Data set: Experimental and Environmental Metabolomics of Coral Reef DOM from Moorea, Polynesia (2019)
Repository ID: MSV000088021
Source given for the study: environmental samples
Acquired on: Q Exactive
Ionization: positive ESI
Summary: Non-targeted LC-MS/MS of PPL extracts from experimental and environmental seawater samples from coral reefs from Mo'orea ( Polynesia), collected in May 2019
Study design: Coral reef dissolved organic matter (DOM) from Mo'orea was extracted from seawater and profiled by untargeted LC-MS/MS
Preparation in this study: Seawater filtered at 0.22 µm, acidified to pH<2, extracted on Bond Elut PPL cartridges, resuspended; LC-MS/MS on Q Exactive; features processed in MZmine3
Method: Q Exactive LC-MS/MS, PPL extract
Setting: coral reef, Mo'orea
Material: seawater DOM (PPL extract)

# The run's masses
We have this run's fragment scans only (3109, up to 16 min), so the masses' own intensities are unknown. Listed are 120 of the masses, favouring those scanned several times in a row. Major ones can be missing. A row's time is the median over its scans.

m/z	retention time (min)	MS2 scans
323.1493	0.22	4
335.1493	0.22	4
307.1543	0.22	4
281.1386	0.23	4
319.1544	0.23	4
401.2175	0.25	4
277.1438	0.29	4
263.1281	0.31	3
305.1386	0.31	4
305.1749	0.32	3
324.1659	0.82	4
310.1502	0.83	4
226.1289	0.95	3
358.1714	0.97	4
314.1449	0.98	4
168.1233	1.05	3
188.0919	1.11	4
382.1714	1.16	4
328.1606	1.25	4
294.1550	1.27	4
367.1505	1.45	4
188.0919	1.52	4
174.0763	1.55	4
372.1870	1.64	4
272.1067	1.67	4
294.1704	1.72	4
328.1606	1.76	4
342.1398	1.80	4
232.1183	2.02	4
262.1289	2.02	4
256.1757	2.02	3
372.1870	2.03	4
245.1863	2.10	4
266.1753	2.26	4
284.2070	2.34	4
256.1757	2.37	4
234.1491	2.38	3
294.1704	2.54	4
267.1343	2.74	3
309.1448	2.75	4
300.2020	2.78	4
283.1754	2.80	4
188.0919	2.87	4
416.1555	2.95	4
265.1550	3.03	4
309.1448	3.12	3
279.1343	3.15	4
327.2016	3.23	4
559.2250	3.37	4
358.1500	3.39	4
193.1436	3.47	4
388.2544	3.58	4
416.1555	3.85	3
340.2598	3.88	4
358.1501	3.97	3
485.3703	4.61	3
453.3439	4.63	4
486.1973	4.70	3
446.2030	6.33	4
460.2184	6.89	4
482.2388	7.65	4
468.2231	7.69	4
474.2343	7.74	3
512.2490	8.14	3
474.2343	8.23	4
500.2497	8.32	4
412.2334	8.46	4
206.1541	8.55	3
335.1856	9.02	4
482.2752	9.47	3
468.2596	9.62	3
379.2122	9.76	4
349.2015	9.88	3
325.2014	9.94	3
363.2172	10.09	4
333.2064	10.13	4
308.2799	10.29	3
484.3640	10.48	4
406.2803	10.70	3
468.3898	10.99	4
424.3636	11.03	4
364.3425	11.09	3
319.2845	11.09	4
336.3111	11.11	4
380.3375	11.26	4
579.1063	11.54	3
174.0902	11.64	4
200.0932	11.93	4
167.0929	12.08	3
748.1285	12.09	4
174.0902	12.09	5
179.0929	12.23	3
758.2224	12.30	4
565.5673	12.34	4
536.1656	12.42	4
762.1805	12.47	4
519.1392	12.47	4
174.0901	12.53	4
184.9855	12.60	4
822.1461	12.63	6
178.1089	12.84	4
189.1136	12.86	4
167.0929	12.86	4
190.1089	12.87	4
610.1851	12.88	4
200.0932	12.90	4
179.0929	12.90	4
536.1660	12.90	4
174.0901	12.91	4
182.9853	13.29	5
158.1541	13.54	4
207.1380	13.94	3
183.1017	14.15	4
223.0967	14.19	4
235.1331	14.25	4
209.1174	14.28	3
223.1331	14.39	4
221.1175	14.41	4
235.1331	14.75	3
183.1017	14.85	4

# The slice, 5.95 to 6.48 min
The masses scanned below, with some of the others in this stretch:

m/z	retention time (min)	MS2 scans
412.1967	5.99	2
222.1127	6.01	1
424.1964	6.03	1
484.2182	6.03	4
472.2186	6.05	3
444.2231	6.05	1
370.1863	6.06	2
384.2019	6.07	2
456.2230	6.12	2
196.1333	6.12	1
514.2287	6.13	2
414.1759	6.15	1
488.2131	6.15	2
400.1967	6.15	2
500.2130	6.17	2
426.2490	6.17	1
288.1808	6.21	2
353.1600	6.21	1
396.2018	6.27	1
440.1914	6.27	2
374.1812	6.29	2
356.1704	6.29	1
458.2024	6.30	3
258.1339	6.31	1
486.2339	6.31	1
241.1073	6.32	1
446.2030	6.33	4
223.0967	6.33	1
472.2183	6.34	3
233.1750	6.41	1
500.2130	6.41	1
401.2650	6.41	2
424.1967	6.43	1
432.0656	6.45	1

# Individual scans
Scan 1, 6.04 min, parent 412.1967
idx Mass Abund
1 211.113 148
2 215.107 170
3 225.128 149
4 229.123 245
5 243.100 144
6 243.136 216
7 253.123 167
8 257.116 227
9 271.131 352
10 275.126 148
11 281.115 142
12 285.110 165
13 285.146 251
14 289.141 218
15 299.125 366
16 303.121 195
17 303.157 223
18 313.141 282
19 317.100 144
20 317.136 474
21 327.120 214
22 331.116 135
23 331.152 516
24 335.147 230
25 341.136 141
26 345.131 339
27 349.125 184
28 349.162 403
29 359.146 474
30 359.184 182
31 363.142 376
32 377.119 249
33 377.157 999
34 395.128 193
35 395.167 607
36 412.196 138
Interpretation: Ion formula C20H30NO8+; adduct and structure open. This scan alone may not settle the call.

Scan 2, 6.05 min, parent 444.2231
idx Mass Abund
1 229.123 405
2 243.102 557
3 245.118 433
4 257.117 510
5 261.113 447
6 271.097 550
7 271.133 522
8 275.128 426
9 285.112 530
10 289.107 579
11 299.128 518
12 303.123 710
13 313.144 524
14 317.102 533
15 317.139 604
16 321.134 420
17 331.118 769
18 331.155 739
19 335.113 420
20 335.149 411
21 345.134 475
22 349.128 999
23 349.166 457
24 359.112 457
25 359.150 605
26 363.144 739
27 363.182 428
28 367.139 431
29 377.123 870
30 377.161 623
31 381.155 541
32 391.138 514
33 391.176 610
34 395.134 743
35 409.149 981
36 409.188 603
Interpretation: C21H34NO9+; most likely C21H30O9 as [M+NH4]+. No structure assigned. Estimated probability 0.88.
Peaks:
229.123 C15H17O2+
243.102 C15H15O3+
299.128 C18H19O4+
313.144 C19H21O4+
317.139 C18H21O5+
331.118 C18H19O6+
331.155 C19H23O5+
335.149 C18H23O6+
345.134 C19H21O6+
349.128 C18H21O7+
349.166 C19H25O6+
359.150 C20H23O6+
363.144 C19H23O7+
363.182 C20H27O6+
367.139 C18H23O8+
377.161 C20H25O7+
381.155 C19H25O8+
391.176 C21H27O7+ loss of 2 H2O + NH3

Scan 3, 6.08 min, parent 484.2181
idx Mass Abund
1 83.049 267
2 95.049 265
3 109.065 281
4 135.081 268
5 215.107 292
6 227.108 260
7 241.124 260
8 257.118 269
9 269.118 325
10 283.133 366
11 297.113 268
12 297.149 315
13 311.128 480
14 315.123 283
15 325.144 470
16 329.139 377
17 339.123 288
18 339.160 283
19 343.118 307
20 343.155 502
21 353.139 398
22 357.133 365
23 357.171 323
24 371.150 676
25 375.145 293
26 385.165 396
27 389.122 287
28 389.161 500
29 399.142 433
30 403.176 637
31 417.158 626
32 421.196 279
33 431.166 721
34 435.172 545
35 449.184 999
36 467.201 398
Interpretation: Ion formula C23H34NO10+; adduct and structure open. Estimated probability 0.99.
Peaks:
83.049 C5H7O+
95.049 C6H7O+
109.065 C7H9O+
135.081 C9H11O+
215.107 C14H15O2+
227.108 C15H15O2+
257.118 C16H17O3+
325.144 C20H21O4+
339.123 C20H19O5+
339.160 C21H23O4+
343.155 C20H23O5+
353.139 C21H21O5+
357.133 C20H21O6+
357.171 C21H25O5+
371.150 C21H23O6+
375.145 C20H23O7+
385.165 C22H25O6+
389.161 C21H25O7+
403.176 C22H27O7+

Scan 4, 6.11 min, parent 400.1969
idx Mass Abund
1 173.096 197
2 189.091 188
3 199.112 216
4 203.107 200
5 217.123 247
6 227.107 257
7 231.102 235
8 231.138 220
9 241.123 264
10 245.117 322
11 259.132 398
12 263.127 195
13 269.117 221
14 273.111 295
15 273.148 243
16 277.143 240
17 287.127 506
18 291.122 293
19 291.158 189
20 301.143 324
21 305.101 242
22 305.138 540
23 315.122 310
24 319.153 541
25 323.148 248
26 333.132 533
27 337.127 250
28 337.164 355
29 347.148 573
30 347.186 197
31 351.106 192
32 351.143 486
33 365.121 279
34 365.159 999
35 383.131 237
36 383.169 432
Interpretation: C19H30NO8+; most likely C19H26O8 as [M+NH4]+. No structure assigned.

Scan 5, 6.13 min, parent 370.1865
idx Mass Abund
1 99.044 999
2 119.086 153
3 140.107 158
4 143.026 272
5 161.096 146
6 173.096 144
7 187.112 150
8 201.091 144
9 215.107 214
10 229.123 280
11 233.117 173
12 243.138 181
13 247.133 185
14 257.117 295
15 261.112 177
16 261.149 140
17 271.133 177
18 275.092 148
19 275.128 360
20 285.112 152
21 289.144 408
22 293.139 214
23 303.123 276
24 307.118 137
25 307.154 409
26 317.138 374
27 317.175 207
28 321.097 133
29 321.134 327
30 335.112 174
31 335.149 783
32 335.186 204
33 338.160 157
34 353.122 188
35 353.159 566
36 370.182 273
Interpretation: Reads as metal adduct ion. Estimated probability 0.55.

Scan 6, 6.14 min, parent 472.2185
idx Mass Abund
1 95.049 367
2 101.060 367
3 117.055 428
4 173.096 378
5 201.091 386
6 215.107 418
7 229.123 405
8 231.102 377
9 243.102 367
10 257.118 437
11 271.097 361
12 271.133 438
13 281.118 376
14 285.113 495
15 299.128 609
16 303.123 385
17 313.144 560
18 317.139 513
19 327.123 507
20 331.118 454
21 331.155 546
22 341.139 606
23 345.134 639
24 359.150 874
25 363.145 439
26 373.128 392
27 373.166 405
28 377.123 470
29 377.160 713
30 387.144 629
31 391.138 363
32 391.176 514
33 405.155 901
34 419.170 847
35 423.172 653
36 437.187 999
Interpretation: C22H34NO10+; most likely C22H30O10 as [M+NH4]+. No structure assigned. Estimated probability 0.92.
Peaks:
95.049 C6H7O+
101.060 C5H9O2+
117.055 C5H9O3+
173.096 C12H13O+
201.091 C13H13O2+
215.107 C14H15O2+
229.123 C15H17O2+
231.102 C14H15O3+
243.102 C15H15O3+
257.118 C16H17O3+
313.144 C19H21O4+
327.123 C19H19O5+
331.155 C19H23O5+
341.139 C20H21O5+
345.134 C19H21O6+
359.150 C20H23O6+
363.145 C19H23O7+
373.128 C20H21O7+
373.166 C21H25O6+
377.123 C19H21O8+
377.160 C20H25O7+
387.144 C21H23O7+
391.138 C20H23O8+
391.176 C21H27O7+
405.155 C21H25O8+
419.170 C22H27O8+ loss of 2 H2O + NH3

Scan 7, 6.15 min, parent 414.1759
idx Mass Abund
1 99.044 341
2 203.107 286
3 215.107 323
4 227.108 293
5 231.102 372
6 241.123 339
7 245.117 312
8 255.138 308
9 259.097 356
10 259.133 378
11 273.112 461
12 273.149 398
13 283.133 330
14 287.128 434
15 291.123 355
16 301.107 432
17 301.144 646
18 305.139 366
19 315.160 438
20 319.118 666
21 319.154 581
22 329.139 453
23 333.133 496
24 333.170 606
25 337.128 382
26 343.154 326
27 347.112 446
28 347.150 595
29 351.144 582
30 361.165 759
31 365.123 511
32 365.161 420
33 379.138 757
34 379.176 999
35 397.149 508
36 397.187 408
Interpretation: C19H28NO9+; most likely C19H24O9 as [M+NH4]+. No structure assigned. Estimated probability 0.99.
Peaks:
99.044 C5H7O2+
203.107 C13H15O2+
215.107 C14H15O2+
227.108 C15H15O2+
231.102 C14H15O3+
241.123 C16H17O2+
245.117 C15H17O3+
255.138 C17H19O2+
259.133 C16H19O3+
273.112 C16H17O4+
273.149 C17H21O3+
283.133 C18H19O3+
287.128 C17H19O4+
291.123 C16H19O5+
301.107 C17H17O5+
301.144 C18H21O4+
305.139 C17H21O5+
319.118 C17H19O6+
319.154 C18H23O5+ loss of CH5NO4
333.133 C18H21O6+
337.128 C17H21O7+ loss of C2H7NO2
347.112 C18H19O7+
351.144 C18H23O7+ loss of CH5NO2
365.123 C18H21O8+
397.149 C19H25O9+ loss of NH3

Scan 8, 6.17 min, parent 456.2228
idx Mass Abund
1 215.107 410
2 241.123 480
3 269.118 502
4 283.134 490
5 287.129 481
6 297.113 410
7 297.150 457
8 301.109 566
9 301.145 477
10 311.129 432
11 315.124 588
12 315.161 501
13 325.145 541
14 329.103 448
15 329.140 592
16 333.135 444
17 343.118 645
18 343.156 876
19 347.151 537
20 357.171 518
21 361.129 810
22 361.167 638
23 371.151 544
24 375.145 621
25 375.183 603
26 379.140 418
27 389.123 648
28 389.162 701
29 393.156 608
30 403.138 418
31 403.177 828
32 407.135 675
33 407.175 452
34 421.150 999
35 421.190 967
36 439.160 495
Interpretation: C22H34NO9+; most likely C22H30O9 as [M+NH4]+. No structure assigned.

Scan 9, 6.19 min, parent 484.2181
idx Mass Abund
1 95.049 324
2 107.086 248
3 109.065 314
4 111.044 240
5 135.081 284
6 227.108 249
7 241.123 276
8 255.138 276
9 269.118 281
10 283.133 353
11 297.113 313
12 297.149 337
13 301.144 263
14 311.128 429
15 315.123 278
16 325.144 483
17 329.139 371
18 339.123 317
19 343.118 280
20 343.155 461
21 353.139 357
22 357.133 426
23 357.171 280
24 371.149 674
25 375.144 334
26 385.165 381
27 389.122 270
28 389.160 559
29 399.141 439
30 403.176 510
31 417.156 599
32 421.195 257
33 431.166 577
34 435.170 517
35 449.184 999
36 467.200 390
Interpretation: Ion formula C23H34NO10+; adduct and structure open. Estimated probability 0.99.
Peaks:
95.049 C6H7O+
107.086 C8H11+
109.065 C7H9O+
111.044 C6H7O2+
135.081 C9H11O+
241.123 C16H17O2+
255.138 C17H19O2+
301.144 C18H21O4+
325.144 C20H21O4+
339.123 C20H19O5+
343.155 C20H23O5+
353.139 C21H21O5+
357.133 C20H21O6+
357.171 C21H25O5+
371.149 C21H23O6+
375.144 C20H23O7+
385.165 C22H25O6+
389.160 C21H25O7+
403.176 C22H27O7+
421.195 C18H31NO10+•

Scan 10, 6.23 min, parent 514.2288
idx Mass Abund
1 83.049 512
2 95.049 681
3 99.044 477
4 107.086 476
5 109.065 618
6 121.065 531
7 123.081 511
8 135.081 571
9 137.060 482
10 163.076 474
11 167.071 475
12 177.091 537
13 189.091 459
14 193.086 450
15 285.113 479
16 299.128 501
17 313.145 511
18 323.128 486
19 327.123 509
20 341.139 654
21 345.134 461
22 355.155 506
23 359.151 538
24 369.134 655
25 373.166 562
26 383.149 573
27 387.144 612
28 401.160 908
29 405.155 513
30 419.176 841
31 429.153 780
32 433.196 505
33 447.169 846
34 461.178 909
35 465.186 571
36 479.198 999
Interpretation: C24H36NO11+; most likely C24H32O11 as [M+NH4]+. No structure assigned. Estimated probability 0.92.
Peaks:
83.049 C5H7O+
95.049 C6H7O+
99.044 C5H7O2+
107.086 C8H11+
109.065 C7H9O+
121.065 C8H9O+
123.081 C8H11O+
135.081 C9H11O+
137.060 C8H9O2+
163.076 C10H11O2+
167.071 C9H11O3+
177.091 C11H13O2+
189.091 C12H13O2+
193.086 C11H13O3+
355.155 C21H23O5+
369.134 C21H21O6+
373.166 C21H25O6+
383.149 C22H23O6+
387.144 C21H23O7+
401.160 C22H25O7+
405.155 C21H25O8+

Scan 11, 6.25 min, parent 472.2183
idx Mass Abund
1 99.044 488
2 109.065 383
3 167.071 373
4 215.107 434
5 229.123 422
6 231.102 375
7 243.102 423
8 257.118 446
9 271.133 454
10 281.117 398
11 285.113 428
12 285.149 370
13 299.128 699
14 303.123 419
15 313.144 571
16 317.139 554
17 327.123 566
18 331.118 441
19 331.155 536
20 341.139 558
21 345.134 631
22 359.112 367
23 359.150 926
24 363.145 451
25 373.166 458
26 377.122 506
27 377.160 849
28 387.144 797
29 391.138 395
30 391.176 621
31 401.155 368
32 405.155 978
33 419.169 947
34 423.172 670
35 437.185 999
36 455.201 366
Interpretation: C22H34NO10+; most likely C22H30O10 as [M+NH4]+. No structure assigned. Estimated probability 0.92.
Peaks:
99.044 C5H7O2+
109.065 C7H9O+
167.071 C9H11O3+
215.107 C14H15O2+
229.123 C15H17O2+
231.102 C14H15O3+
243.102 C15H15O3+
257.118 C16H17O3+
313.144 C19H21O4+
327.123 C19H19O5+
331.155 C19H23O5+
341.139 C20H21O5+
345.134 C19H21O6+
359.150 C20H23O6+
363.145 C19H23O7+
373.166 C21H25O6+
377.122 C19H21O8+
377.160 C20H25O7+
387.144 C21H23O7+
391.176 C21H27O7+
405.155 C21H25O8+

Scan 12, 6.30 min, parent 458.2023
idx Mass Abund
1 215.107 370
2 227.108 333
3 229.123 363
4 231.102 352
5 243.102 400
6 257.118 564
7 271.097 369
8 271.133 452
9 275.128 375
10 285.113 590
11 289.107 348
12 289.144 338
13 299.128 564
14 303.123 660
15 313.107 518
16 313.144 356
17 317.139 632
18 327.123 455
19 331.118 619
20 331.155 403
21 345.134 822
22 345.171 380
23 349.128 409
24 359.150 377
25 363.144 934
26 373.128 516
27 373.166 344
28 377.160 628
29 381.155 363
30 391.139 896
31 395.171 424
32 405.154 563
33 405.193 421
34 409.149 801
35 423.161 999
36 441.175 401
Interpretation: C21H32NO10+; most likely C21H28O10 as [M+NH4]+. No structure assigned. Estimated probability 0.95.
Peaks:
215.107 C14H15O2+
227.108 C15H15O2+
229.123 C15H17O2+
231.102 C14H15O3+
243.102 C15H15O3+
275.128 C16H19O4+
289.144 C17H21O4+
299.128 C18H19O4+
313.107 C18H17O5+
313.144 C19H21O4+
317.139 C18H21O5+
327.123 C19H19O5+
331.118 C18H19O6+
331.155 C19H23O5+
345.134 C19H21O6+
345.171 C20H25O5+
349.128 C18H21O7+
359.150 C20H23O6+
363.144 C19H23O7+
373.128 C20H21O7+
377.160 C20H25O7+
381.155 C19H25O8+ loss of C2H7NO2
391.139 C20H23O8+
395.171 C20H27O8+ loss of CH5NO2
405.154 C21H25O8+ loss of 2 H2O + NH3
409.149 C20H25O9+
441.175 C21H29O10+ loss of NH3

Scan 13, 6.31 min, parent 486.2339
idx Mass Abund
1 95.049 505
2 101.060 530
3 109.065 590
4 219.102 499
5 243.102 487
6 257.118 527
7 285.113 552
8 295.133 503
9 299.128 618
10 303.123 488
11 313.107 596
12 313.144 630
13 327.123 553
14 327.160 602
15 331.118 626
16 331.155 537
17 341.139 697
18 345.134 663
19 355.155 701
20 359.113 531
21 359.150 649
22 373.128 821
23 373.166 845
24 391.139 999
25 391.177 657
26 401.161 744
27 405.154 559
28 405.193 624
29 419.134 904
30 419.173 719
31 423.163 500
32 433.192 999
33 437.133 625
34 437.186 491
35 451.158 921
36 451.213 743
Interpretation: Likely calcium adduct ion: CaC18H39N4O7Na+. Estimated probability 0.67.

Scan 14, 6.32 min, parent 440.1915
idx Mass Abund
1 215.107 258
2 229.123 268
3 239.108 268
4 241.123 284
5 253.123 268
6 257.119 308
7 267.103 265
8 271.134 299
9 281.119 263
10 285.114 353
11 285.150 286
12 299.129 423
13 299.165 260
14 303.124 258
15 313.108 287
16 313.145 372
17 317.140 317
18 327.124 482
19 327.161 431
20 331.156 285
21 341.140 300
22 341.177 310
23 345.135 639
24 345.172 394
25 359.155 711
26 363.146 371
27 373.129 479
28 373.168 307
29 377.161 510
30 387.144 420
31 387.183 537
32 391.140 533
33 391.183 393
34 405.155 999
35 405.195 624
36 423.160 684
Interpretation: C21H30NO9+; most likely C21H26O9 as [M+NH4]+. No structure assigned.

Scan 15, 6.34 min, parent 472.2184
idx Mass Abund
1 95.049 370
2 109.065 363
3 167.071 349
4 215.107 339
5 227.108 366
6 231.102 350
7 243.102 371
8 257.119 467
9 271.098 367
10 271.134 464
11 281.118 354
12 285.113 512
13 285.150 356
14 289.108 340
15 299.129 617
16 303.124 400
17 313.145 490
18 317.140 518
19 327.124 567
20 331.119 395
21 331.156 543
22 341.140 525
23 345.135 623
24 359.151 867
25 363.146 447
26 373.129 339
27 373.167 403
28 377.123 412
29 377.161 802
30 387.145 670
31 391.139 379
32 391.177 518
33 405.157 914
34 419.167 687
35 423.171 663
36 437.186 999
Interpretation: Ion formula C22H34NO10+; adduct and structure open.

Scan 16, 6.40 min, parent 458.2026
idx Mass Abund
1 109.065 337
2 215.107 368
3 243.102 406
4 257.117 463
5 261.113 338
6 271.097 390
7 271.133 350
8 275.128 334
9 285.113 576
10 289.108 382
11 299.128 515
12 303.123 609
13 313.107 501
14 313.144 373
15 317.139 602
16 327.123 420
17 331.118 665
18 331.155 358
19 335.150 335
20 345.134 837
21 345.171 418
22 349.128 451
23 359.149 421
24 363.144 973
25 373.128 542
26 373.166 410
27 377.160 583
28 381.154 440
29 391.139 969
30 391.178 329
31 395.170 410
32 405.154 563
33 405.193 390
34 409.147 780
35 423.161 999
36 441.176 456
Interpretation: C21H32NO10+; most likely C21H28O10 as [M+NH4]+. No structure assigned. Estimated probability 0.95.
Peaks:
109.065 C7H9O+
215.107 C14H15O2+
243.102 C15H15O3+
261.113 C15H17O4+
275.128 C16H19O4+
299.128 C18H19O4+
313.107 C18H17O5+
313.144 C19H21O4+
317.139 C18H21O5+
327.123 C19H19O5+
331.118 C18H19O6+
331.155 C19H23O5+
335.150 C18H23O6+
345.134 C19H21O6+
345.171 C20H25O5+
349.128 C18H21O7+
359.149 C20H23O6+
363.144 C19H23O7+
373.128 C20H21O7+
377.160 C20H25O7+
381.154 C19H25O8+ loss of C2H7NO2
391.139 C20H23O8+
395.170 C20H27O8+ loss of CH5NO2
405.154 C21H25O8+ loss of 2 H2O + NH3
441.176 C21H29O10+ loss of NH3

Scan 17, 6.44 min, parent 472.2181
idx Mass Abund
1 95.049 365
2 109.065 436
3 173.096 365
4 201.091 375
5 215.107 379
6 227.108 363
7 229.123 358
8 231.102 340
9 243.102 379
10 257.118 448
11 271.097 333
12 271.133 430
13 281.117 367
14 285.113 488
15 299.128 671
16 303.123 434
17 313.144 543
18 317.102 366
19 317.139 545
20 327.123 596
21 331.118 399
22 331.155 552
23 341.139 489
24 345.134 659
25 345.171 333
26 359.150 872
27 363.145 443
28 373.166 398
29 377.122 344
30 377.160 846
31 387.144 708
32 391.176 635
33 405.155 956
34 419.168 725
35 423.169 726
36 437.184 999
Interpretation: Ion formula C22H34NO10+; adduct and structure open. Estimated probability 0.99.
Peaks:
95.049 C6H7O+
109.065 C7H9O+
173.096 C12H13O+
201.091 C13H13O2+
215.107 C14H15O2+
229.123 C15H17O2+
231.102 C14H15O3+
243.102 C15H15O3+
257.118 C16H17O3+
313.144 C19H21O4+
327.123 C19H19O5+
331.155 C19H23O5+
341.139 C20H21O5+
345.134 C19H21O6+
345.171 C20H25O5+
359.150 C20H23O6+
363.145 C19H23O7+
373.166 C21H25O6+
377.160 C20H25O7+
387.144 C21H23O7+
391.176 C21H27O7+
405.155 C21H25O8+

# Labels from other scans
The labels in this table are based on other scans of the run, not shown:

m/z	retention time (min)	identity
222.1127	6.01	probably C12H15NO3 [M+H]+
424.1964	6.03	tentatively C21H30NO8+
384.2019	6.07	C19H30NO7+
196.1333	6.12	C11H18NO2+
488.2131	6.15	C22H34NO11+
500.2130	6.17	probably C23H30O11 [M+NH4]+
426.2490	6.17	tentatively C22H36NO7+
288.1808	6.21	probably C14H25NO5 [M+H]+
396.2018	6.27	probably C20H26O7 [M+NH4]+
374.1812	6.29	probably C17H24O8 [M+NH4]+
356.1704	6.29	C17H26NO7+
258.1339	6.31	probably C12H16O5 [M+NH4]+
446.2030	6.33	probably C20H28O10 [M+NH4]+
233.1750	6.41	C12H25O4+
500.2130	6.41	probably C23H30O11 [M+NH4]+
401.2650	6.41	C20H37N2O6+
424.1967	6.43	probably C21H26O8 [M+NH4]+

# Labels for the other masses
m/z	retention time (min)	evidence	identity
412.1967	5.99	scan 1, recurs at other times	probably C20H30NO8+ (perhaps background, or a peak's tail)
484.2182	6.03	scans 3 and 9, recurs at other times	C23H34NO10+ (perhaps background, or a peak's tail)
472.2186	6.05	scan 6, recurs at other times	probably C22H30O10 [M+NH4]+ (perhaps background, or a peak's tail)
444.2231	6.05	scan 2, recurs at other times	probably C21H30O9 [M+NH4]+ (perhaps background, or a peak's tail)
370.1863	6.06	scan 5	probably a metal adduct ion
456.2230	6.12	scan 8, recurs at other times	probably C22H30O9 [M+NH4]+ (perhaps background, or a peak's tail)
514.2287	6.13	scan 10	probably C24H32O11 [M+NH4]+
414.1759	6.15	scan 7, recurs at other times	probably C19H24O9 [M+NH4]+ (perhaps background, or a peak's tail)
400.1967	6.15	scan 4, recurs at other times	probably C19H26O8 [M+NH4]+ (perhaps background, or a peak's tail)
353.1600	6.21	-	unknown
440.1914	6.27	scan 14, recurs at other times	probably C21H26O9 [M+NH4]+ (perhaps background, or a peak's tail)
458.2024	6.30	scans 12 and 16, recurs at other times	probably C21H28O10 [M+NH4]+ (perhaps background, or a peak's tail)
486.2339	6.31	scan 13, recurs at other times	probably a calcium adduct ion (perhaps background, or a peak's tail)
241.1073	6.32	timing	probably [M+H]+ of the molecule that gives 258.1339 (C12H16O5)
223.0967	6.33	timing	probably [M+H-H2O]+ of the molecule that gives 258.1339 (C12H16O5)
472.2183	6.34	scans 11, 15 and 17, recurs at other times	probably C22H30O10 [M+NH4]+ (perhaps background, or a peak's tail)
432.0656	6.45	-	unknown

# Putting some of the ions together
- At 6.31 min, 3 masses probably come from one molecule, C12H16O5: 258.1339 [M+NH4]+, 241.1073 [M+H]+ and 223.0967 [M+H-H2O]+.